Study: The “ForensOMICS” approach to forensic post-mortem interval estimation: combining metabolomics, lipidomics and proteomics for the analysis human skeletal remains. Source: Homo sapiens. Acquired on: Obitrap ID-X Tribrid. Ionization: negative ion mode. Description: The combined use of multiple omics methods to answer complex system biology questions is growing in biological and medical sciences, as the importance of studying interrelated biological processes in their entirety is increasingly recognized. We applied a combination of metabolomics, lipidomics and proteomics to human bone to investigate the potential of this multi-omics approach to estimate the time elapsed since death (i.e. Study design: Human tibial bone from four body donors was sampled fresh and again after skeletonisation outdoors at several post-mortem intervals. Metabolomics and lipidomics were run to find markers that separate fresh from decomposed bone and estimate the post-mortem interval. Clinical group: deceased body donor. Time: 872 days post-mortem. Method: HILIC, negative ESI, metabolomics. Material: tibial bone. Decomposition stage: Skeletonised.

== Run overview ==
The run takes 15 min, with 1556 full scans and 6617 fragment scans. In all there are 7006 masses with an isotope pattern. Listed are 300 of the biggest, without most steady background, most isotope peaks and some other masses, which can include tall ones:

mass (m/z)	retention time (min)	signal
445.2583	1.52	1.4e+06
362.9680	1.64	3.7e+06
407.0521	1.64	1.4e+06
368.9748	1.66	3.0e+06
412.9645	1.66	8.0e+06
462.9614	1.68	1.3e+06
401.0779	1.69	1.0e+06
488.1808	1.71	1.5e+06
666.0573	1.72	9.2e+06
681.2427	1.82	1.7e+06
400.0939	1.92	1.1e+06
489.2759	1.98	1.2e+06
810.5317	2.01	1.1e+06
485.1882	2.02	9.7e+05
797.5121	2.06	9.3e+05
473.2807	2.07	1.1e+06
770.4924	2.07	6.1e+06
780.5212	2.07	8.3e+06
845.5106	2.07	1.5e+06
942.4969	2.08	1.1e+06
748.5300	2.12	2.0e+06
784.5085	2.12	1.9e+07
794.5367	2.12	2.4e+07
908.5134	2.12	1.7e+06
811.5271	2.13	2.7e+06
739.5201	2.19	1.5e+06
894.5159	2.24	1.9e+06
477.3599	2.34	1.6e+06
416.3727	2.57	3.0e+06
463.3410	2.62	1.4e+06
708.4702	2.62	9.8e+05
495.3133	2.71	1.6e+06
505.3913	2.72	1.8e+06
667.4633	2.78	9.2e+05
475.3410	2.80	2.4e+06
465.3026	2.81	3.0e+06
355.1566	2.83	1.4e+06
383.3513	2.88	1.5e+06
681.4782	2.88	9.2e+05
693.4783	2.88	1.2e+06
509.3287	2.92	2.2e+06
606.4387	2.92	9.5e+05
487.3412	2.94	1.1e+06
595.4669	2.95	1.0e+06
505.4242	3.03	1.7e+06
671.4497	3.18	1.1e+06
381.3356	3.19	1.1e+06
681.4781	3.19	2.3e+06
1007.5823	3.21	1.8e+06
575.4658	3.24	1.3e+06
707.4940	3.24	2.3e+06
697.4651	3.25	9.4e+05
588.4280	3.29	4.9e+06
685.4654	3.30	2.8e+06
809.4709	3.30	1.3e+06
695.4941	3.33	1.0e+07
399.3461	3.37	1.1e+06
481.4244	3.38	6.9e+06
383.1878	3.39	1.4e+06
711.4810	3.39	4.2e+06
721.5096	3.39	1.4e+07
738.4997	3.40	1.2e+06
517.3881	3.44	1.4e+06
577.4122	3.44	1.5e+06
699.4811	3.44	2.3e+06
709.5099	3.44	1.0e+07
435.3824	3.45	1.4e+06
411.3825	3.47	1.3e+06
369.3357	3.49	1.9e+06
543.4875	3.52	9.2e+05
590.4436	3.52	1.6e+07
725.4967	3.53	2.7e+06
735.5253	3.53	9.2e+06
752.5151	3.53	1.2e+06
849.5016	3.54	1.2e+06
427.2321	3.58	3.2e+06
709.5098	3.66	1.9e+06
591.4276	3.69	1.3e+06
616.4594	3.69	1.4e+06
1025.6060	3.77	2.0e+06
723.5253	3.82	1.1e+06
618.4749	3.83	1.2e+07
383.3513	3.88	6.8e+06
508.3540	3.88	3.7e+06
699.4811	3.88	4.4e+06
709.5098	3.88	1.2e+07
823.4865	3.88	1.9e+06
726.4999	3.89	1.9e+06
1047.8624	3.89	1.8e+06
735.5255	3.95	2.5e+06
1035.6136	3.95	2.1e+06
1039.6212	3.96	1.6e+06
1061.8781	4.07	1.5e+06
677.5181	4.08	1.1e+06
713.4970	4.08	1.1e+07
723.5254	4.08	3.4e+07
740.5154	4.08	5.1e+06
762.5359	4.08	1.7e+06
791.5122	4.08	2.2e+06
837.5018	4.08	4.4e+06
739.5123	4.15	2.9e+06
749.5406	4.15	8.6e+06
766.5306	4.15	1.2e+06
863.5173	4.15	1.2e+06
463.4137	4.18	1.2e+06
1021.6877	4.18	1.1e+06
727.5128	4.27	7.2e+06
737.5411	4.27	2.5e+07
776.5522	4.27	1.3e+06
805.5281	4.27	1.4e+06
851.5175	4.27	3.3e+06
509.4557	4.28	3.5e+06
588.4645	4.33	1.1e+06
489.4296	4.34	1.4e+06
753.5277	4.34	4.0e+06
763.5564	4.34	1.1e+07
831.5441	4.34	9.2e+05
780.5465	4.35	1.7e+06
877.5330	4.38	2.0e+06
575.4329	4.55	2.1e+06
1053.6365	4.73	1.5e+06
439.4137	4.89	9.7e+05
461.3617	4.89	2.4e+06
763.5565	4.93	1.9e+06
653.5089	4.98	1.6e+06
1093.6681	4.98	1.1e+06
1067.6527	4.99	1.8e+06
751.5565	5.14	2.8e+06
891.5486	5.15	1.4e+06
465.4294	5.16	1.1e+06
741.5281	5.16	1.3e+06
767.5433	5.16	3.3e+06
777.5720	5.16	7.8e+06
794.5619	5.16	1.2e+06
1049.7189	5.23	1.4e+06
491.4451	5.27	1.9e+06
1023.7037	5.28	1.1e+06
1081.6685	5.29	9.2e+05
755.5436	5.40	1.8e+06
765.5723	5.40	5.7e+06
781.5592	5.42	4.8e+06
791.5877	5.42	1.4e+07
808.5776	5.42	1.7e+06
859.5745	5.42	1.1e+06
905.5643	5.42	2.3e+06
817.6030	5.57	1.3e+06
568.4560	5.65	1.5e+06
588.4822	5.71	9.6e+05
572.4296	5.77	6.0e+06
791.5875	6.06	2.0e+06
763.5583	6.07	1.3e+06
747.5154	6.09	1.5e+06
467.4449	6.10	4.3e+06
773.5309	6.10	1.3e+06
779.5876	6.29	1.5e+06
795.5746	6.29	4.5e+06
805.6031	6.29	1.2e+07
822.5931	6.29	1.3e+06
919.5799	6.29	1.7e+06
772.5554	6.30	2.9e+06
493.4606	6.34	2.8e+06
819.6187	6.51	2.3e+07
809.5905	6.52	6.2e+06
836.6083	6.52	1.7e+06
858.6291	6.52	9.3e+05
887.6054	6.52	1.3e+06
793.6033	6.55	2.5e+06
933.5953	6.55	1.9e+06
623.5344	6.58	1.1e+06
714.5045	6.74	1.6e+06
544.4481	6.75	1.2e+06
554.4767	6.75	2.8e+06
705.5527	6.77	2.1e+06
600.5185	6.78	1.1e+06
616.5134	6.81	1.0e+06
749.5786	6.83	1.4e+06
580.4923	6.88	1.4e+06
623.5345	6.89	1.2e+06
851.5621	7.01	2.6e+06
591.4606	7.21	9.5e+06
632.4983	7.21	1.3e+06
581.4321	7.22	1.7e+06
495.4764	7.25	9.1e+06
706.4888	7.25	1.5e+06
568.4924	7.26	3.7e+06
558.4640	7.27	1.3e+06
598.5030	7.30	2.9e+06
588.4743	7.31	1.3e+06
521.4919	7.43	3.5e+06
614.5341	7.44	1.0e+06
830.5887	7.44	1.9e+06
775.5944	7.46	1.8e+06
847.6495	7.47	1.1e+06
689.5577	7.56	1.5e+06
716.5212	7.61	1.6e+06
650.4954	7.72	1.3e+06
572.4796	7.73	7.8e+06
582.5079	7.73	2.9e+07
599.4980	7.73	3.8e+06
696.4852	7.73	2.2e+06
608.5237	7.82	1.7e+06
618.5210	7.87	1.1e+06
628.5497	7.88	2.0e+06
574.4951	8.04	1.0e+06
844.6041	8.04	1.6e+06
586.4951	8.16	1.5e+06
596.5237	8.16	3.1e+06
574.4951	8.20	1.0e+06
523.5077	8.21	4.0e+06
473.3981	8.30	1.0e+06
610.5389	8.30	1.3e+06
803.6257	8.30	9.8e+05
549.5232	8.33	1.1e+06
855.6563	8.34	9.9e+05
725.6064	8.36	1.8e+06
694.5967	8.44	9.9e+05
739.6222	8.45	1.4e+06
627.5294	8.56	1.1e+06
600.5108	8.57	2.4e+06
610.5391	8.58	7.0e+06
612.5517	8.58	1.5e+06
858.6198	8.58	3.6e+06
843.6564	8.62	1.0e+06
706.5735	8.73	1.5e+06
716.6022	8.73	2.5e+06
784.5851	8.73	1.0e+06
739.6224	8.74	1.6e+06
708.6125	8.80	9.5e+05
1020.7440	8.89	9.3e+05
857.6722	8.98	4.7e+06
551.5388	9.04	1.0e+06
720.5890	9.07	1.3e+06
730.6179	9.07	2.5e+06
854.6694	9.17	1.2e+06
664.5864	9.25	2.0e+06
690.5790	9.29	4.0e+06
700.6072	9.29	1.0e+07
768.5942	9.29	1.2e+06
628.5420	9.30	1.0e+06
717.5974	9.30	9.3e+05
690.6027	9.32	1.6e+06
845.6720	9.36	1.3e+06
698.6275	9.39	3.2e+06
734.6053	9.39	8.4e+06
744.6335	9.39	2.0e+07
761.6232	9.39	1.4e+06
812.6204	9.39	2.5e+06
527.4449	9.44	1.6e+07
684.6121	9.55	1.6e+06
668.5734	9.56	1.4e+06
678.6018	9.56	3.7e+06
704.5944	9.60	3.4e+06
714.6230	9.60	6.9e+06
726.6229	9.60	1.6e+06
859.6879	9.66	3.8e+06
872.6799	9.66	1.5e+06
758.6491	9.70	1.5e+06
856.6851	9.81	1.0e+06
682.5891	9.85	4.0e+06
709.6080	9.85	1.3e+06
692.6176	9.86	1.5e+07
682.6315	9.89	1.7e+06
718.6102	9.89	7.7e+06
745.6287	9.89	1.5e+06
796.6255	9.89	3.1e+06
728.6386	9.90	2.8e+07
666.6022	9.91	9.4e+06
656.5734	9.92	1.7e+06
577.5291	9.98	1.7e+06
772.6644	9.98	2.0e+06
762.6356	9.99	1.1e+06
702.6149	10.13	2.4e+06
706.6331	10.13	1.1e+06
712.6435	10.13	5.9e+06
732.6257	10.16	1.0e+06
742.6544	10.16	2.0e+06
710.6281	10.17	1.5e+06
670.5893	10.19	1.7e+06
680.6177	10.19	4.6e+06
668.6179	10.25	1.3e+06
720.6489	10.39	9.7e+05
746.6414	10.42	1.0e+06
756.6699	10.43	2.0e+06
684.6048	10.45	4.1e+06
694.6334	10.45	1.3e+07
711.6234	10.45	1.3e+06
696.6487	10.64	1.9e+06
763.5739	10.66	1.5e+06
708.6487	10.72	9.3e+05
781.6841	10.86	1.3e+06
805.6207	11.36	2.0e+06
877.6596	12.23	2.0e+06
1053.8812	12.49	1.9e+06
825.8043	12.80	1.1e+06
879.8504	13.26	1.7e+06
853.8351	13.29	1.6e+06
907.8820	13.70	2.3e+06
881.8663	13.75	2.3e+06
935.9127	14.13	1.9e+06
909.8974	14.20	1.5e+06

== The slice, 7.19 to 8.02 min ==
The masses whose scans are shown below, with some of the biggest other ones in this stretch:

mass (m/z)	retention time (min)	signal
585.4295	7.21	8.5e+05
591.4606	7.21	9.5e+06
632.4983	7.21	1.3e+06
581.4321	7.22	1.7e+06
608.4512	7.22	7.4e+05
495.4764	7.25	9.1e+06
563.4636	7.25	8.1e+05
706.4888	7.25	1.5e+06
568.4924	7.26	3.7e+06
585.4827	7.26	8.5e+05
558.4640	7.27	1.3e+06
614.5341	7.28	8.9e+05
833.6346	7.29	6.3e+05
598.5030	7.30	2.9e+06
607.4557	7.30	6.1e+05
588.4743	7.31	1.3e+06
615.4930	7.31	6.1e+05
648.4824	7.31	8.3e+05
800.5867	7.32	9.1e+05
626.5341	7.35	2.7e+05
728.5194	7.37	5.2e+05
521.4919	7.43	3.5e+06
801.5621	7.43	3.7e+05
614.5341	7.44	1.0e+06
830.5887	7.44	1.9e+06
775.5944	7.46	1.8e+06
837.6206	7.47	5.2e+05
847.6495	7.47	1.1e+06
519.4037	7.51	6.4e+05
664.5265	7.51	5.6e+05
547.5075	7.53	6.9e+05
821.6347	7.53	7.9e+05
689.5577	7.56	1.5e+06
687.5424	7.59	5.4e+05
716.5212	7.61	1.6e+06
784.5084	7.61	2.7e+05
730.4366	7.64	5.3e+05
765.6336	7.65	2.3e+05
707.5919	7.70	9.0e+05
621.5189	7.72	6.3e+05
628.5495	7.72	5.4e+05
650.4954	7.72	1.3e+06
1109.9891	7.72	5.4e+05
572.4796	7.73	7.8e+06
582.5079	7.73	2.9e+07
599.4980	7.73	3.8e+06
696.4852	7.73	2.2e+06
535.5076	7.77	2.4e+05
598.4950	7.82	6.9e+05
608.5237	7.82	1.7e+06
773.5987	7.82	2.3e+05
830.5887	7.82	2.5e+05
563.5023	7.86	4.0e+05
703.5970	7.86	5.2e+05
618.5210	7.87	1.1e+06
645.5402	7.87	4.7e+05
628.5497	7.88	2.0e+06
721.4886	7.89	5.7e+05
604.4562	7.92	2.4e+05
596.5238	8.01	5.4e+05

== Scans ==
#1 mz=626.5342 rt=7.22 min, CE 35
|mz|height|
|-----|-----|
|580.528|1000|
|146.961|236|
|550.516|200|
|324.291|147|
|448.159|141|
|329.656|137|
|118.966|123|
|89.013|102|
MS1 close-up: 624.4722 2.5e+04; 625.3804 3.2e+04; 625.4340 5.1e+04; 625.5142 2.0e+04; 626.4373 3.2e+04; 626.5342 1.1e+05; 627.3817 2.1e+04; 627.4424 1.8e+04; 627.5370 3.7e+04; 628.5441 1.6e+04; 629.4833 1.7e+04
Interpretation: Ion formula C37H72NO6-; adduct and structure open.

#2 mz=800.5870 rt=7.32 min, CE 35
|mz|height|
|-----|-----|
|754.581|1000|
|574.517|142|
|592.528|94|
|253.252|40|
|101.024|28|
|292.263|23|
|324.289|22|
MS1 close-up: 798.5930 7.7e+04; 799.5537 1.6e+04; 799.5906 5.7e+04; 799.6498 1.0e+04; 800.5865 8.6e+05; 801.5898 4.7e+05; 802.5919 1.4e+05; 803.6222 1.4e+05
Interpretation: Ion formula C44H82NO11-; adduct and structure open. Estimated probability 0.98. Class: Sphingolipids.
Fragment ions: 253.252: C17H33O- | 574.517: C37H68NO3- | 592.528: C37H70NO4- | 754.581: C43H80NO9- (CH2O2 lost)

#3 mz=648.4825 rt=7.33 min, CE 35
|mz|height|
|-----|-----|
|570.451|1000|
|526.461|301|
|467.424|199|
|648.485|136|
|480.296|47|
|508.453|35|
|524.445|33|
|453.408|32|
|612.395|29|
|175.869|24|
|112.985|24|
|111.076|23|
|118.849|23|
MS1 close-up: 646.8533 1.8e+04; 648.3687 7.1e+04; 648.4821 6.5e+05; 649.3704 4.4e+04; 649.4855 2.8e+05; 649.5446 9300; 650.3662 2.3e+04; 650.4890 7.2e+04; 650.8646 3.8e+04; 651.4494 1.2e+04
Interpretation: Best formula C38H67NO7 as [M-H]-; not identified further.
Fragment ions: 467.424: C33H55O- | 526.461: C35H60NO2- | 570.451: C36H60NO4- (C2H6O3 lost) | 648.485: C38H66NO7- precursor

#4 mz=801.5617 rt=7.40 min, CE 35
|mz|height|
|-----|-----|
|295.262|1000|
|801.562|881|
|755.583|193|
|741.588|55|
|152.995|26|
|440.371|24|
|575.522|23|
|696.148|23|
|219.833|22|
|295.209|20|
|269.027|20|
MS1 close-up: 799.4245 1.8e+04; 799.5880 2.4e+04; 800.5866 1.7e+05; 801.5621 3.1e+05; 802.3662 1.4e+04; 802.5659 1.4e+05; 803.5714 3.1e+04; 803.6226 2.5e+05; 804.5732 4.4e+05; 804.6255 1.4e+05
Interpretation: phosphatidylglycerol (or its isomer BMP); PG 19:1_19:1; C44H83O10P; [M-H]-. Double-bond positions are not determined.
Fragment ions: 295.262: C19H35O2- | 801.562: C44H82O10P- precursor

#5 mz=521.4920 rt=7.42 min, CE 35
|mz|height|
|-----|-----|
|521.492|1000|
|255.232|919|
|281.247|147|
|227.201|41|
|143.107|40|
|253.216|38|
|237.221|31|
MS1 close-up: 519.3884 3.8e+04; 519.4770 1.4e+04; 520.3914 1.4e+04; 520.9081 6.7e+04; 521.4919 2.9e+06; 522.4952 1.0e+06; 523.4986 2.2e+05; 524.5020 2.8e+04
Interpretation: Ion formula C34H65O3-; adduct and structure open. Estimated probability 1.00. Class: Fatty Acyls.
Fragment ions: 143.107: C8H15O2- | 227.201: C14H27O2- | 253.216: C16H29O2- | 255.232: C16H31O2- | 281.247: C18H33O2- | 521.492: C34H65O3- precursor

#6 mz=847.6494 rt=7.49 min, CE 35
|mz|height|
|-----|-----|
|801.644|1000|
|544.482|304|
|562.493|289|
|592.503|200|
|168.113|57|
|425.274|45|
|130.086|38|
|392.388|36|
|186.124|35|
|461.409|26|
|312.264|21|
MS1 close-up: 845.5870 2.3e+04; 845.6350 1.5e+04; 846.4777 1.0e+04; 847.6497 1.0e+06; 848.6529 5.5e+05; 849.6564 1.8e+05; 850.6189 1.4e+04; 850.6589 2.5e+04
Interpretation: Neutral losses: CH2O2 to 801.644.

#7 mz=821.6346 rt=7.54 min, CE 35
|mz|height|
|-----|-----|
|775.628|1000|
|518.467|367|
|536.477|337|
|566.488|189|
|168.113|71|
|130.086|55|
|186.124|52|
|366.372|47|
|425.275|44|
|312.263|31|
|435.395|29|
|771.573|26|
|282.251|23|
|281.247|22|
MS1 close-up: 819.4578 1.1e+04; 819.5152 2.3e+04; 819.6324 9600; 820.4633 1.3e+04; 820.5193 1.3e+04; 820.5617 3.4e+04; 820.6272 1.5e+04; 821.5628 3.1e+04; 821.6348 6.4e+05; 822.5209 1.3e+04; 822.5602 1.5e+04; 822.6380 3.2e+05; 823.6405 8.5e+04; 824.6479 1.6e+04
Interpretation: Neutral losses: CH2O2 to 775.628.

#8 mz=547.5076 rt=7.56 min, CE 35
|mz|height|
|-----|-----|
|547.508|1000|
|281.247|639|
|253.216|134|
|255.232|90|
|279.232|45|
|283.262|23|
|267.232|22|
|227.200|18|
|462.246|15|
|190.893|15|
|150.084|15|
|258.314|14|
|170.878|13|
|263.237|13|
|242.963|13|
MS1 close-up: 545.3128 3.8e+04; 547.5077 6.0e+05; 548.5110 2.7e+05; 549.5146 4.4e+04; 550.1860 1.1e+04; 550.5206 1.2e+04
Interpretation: C36H67O3-; most likely C36H68O3 as [M-H]-. No structure assigned. Estimated probability 0.98.
Fragment ions: 253.216: C16H29O2- | 255.232: C16H31O2- | 279.232: C18H31O2- | 281.247: C18H33O2- | 547.508: C36H67O3- precursor

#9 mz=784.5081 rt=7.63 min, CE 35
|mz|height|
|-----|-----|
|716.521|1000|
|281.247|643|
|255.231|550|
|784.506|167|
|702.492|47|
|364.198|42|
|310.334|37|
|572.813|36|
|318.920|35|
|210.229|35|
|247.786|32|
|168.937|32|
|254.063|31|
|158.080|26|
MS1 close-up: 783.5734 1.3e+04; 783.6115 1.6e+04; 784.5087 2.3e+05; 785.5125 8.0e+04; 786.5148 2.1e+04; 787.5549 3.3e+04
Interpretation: Tentatively the lipid PE 34:1 (C39H76NO8P, [M-H+HCOONa]-). This ion alone may not settle the call. Estimated probability 0.55.
Fragment ions: 255.231: C16H31O2- | 281.247: C18H33O2- | 716.521: C39H75NO8P- (CHNaO2 lost) | 784.506: C40H76NNaO10P- precursor

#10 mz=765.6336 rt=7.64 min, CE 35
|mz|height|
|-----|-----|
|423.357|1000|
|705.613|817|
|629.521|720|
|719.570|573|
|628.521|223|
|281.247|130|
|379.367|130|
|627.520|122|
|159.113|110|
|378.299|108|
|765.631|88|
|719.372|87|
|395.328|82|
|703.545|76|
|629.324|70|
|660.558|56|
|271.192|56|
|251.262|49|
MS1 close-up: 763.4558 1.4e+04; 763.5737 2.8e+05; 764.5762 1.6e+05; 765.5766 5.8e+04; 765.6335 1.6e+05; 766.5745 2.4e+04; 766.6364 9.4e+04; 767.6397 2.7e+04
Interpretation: Neutral losses: C2H4O2 to 705.613.

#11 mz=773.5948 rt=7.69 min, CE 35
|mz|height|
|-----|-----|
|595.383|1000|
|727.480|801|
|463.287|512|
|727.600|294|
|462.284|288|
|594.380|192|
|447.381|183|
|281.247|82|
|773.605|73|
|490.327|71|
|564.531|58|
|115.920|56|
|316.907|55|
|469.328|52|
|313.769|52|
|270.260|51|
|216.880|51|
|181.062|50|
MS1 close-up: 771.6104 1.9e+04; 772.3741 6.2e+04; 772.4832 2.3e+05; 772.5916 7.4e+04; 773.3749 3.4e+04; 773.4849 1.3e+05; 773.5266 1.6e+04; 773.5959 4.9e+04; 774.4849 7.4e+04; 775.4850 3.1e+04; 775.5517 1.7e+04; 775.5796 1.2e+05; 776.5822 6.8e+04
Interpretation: Ion formula C43H82NO10-; adduct and structure open. The selected precursor is its M+1 isotope peak. The spectrum may be mixed.

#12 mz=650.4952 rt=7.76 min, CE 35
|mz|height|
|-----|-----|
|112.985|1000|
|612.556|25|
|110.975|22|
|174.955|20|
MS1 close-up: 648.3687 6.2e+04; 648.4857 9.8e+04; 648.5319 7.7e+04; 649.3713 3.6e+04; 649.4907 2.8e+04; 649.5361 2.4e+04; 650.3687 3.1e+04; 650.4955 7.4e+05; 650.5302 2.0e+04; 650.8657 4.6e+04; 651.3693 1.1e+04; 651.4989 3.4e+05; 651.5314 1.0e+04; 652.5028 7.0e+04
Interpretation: Ion formula C36H69NNaO7-; adduct and structure open. This ion alone may not settle the call. Estimated probability 0.98.
Fragment ions: 112.985: C2H2NaO4-

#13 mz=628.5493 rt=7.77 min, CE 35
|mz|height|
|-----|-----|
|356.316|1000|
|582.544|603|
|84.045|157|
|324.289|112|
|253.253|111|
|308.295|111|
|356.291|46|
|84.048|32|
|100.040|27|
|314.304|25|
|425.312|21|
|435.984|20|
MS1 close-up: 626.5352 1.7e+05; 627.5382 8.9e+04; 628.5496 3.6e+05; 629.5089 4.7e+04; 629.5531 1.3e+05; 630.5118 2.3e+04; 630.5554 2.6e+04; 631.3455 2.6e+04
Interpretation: Ion formula C37H74NO6-; adduct and structure open. Estimated probability 1.00. Class: Sphingolipids.
Fragment ions: 84.045: C4H6NO- | 253.253: C17H33O- | 308.295: C20H38NO- | 324.289: C20H38NO2- | 356.316: C21H42NO3- | 582.544: C36H72NO4- (CH2O2 lost)

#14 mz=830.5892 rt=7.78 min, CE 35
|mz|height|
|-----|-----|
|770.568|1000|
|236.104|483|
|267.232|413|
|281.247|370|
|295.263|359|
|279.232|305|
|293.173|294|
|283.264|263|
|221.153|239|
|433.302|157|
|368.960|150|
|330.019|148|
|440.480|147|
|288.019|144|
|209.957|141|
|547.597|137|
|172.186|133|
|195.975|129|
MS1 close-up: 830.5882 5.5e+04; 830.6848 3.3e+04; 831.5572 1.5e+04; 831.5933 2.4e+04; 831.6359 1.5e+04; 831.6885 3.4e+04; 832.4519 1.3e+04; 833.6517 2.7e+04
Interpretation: Fragments are those of a phosphatidylcholine. Mass fits PC 36:2, C44H84NO8P, as [M+HCOO]-. Sum composition; the individual chains are not resolved.
Fragment ions: 209.957: C4H3O8P-• | 221.153: C14H21O2- | 236.104: C9H19NO4P- | 267.232: C17H31O2- | 279.232: C18H31O2- | 281.247: C18H33O2- | 293.173: C17H25O4- | 295.263: C19H35O2- | 440.480: C29H62NO- | 770.568: C43H81NO8P- (C2H4O2 lost)

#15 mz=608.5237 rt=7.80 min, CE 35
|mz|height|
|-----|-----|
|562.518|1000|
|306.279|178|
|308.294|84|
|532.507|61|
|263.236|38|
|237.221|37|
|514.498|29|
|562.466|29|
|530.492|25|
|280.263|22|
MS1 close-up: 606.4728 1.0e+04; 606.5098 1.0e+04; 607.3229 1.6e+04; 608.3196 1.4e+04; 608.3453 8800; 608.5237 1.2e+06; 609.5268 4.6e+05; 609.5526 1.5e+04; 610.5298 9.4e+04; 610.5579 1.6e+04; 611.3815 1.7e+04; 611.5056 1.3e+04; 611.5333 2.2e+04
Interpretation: Ion formula C37H70NO5-; adduct and structure open. Estimated probability 1.00.
Fragment ions: 306.279: C20H36NO- | 308.294: C20H38NO- | 532.507: C35H66NO2- (C2H4O3 lost) | 562.518: C36H68NO3- (CH2O2 lost)

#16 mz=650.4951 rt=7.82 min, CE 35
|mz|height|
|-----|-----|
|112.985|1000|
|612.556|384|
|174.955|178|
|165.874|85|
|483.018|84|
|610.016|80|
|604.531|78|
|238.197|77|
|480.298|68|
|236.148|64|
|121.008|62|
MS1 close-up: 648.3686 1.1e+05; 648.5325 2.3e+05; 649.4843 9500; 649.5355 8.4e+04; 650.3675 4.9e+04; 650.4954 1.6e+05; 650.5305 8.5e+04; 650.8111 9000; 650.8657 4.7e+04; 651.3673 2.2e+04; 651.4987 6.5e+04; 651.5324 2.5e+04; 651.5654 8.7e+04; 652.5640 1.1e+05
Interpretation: Ion formula C36H69NNaO7-; adduct and structure open. This ion alone may not settle the call. Estimated probability 0.98.
Fragment ions: 112.985: C2H2NaO4- | 236.148: C10H22NO5-

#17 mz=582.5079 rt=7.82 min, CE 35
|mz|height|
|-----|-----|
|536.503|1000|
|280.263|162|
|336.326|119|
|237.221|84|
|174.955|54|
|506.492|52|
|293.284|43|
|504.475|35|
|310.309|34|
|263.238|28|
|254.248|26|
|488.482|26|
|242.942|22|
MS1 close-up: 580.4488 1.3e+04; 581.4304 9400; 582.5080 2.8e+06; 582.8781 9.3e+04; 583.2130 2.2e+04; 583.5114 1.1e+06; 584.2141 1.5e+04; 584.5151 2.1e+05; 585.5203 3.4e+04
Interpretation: Ion formula C35H68NO5-; adduct and structure open. Estimated probability 1.00. Class: Sphingolipids.
Fragment ions: 237.221: C16H29O- | 280.263: C18H34NO- | 293.284: C20H37O- | 336.326: C22H42NO- | 506.492: C33H64NO2- (C2H4O3 lost) | 536.503: C34H66NO3- (CH2O2 lost)

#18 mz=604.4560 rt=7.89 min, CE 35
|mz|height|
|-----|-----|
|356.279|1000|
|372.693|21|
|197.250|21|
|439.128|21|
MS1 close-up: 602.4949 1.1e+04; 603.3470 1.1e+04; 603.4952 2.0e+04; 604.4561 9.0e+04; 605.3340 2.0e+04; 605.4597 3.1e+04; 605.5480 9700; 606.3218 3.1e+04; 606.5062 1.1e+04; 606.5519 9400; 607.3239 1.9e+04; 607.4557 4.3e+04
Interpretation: C36H62NO6- fits the precursor's mass; [M-H]- of C36H63NO6. Structure not assigned.
Fragment ions: 356.279: C20H38NO4-

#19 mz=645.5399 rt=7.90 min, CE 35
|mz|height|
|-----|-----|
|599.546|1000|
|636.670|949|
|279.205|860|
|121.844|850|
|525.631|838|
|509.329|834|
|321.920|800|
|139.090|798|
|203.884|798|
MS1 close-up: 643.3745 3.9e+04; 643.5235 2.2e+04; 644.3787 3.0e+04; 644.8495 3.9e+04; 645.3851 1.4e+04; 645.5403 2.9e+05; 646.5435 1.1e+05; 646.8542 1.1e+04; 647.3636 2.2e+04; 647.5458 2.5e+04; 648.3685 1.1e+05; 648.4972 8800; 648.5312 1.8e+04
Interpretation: Likely inorganic or metal-containing ion. Estimated probability 0.65.

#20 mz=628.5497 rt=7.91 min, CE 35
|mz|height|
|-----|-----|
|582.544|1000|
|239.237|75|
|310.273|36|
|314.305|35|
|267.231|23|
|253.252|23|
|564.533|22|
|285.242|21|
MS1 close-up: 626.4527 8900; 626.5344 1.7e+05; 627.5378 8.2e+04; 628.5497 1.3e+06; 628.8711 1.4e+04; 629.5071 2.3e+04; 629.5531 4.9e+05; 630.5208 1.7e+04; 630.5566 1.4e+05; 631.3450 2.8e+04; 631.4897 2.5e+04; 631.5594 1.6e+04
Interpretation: Ion formula C37H74NO6-; adduct and structure open. Estimated probability 1.00. Class: Sphingolipids.
Fragment ions: 239.237: C16H31O- | 582.544: C36H72NO4- (CH2O2 lost)

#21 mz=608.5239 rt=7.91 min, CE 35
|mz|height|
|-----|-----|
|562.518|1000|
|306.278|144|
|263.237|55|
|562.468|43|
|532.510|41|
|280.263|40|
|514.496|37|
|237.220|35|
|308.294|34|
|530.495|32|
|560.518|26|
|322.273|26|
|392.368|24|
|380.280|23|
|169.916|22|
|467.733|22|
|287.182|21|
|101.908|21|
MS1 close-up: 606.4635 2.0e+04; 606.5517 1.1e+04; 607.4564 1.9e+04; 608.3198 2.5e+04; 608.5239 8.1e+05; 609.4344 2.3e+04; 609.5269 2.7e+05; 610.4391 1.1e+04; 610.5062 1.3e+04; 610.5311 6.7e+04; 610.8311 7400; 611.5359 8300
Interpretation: Ion formula C37H70NO5-; adduct and structure open. Estimated probability 1.00.
Fragment ions: 263.237: C18H31O- | 306.278: C20H36NO- | 562.518: C36H68NO3- (CH2O2 lost)

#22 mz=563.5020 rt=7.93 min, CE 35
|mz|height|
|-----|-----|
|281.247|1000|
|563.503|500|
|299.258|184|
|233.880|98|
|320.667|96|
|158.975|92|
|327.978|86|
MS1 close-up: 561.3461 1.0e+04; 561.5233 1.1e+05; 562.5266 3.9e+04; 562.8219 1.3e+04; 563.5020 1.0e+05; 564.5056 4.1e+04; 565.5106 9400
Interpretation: Ion formula C36H67O4-; adduct and structure open. Estimated probability 1.00. Class: Fatty Acyls.
Fragment ions: 281.247: C18H33O2- | 299.258: C18H35O3- | 563.503: C36H67O4- precursor

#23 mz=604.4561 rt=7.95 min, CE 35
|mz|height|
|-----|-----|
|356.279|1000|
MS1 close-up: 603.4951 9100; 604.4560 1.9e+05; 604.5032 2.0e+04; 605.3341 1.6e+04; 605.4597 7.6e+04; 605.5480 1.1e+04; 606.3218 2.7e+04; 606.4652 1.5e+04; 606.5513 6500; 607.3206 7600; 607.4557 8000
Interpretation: Formula only (level 4): C36H63NO6, [M-H]-.
Fragment ions: 356.279: C20H38NO4-

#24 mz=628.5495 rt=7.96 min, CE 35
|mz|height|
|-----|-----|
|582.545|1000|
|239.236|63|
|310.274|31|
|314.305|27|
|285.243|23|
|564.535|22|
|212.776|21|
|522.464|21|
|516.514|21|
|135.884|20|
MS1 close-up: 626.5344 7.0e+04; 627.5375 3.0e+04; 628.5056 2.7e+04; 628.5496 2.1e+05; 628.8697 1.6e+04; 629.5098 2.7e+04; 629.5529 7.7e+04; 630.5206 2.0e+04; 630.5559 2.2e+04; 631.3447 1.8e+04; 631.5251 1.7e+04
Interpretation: Ion formula C37H74NO6-; adduct and structure open. Estimated probability 1.00. Class: Sphingolipids.
Fragment ions: 239.236: C16H31O- | 582.545: C36H72NO4- (CH2O2 lost)

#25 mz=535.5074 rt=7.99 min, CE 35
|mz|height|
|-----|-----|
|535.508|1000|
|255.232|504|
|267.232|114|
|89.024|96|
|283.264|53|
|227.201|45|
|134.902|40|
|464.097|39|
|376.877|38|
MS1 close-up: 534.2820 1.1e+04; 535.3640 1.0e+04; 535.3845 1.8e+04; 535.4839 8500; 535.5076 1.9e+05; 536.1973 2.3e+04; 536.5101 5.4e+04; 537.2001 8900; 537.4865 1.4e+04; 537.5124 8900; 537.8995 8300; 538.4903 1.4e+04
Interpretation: The ion is best explained as C35H67O3-.
Fragment ions: 89.024: C3H5O3- | 227.201: C14H27O2- | 255.232: C16H31O2- | 267.232: C17H31O2- | 283.264: C18H35O2- | 535.508: C35H67O3- precursor

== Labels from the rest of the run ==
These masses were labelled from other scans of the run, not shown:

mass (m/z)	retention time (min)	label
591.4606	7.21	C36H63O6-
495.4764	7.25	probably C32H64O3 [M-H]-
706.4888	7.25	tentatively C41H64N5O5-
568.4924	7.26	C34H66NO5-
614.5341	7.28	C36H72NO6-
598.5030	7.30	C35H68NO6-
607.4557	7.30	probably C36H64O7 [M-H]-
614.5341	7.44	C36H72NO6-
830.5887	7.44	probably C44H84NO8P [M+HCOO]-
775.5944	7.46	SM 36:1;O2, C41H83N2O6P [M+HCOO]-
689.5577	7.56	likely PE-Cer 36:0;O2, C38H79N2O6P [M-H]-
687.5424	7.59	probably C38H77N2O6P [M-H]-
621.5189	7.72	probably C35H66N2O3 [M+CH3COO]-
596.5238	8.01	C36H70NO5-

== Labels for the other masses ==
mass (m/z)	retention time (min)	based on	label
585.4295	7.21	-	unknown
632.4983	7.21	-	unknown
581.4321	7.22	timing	probably [M+Cl]- of the molecule that gives 591.4606 (C35H62O4)
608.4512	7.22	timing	probably [M+NO3]- of the molecule that gives 591.4606 (C35H62O4)
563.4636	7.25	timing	probably [M-H+HCOONa]- of the molecule that gives 495.4764 (C32H64O3)
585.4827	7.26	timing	probably [M+NO3]- of the molecule that gives 568.4924 (C33H65NO3)
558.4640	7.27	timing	probably [M+Cl]- of the molecule that gives 568.4924 (C33H65NO3)
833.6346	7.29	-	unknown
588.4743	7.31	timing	probably [M+Cl]- of the molecule that gives 598.5030 (C34H67NO4)
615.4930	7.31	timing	probably [M+NO3]- of the molecule that gives 598.5030 (C34H67NO4)
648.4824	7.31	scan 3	probably C38H67NO7 [M-H]-
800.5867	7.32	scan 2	C44H82NO11-
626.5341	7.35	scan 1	probably C37H72NO6-
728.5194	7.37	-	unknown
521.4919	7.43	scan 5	C34H65O3-
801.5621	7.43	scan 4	PG 19:1_19:1 or its isomer BMP, C44H83O10P [M-H]-
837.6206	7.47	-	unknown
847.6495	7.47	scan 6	unknown
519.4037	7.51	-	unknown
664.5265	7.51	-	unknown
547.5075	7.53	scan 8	probably C36H68O3 [M-H]-
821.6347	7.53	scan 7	unknown
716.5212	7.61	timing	probably [M-H]- of the molecule that gives 784.5084 (tentatively PE 34:1)
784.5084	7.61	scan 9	tentatively PE 34:1, C39H76NO8P [M-H+HCOONa]-
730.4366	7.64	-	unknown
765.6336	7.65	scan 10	unknown
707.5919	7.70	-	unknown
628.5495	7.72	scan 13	C37H74NO6-
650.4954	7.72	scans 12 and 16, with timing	probably [M+HCOO+HCOONa]- of the molecule that gives 582.5079 (C34H67NO3)
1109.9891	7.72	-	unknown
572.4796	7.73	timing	probably [M+Cl]- of the molecule that gives 582.5079 (C34H67NO3)
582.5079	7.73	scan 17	C35H68NO5-, which with 572.4796, 599.4980 and 650.4954 fits [M+HCOO]- of C34H67NO3
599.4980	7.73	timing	probably [M+NO3]- of the molecule that gives 582.5079 (C34H67NO3)
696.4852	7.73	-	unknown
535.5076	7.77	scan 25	C35H67O3-
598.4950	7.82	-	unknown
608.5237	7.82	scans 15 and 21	C37H70NO5-
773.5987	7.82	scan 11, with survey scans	probably an isotope peak of 772.5950
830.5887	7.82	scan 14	PC 36:2, C44H84NO8P [M+HCOO]-
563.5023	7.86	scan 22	C36H67O4-
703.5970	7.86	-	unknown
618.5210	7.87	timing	probably [M+Cl]- of the molecule that gives 628.5497 (C36H73NO4)
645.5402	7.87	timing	probably [M+NO3]- of the molecule that gives 628.5497 (C36H73NO4)
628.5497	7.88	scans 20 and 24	C37H74NO6-, which with 618.5210 and 645.5402 fits [M+HCOO]- of C36H73NO4
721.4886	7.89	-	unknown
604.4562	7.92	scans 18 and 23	probably C36H63NO6 [M-H]-

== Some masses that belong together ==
- At 7.21 min, 3 masses probably come from one molecule, C35H62O4: 591.4606 [M+HCOO]-, 581.4321 [M+Cl]- and 608.4512 [M+NO3]-.
- At 7.25 min, 2 masses probably come from one molecule, C32H64O3: 495.4764 [M-H]- and 563.4636 [M-H+HCOONa]-.
- At 7.26 min, 3 masses probably come from one molecule, C33H65NO3: 568.4924 [M+HCOO]-, 558.4640 [M+Cl]- and 585.4827 [M+NO3]-.
- At 7.30 min, 3 masses probably come from one molecule, C34H67NO4: 598.5030 [M+HCOO]-, 588.4743 [M+Cl]- and 615.4930 [M+NO3]-.
- At 7.61 min, 2 masses probably come from one molecule, tentatively PE 34:1 (C39H76NO8P): 784.5084 [M-H+HCOONa]- and 716.5212 [M-H]-.
- At 7.73 min, 4 masses probably come from one molecule, C34H67NO3: 582.5079 [M+HCOO]-, 572.4796 [M+Cl]-, 599.4980 [M+NO3]- and 650.4954 [M+HCOO+HCOONa]-.
- At 7.88 min, 3 masses probably come from one molecule, C36H73NO4: 628.5497 [M+HCOO]-, 618.5210 [M+Cl]- and 645.5402 [M+NO3]-.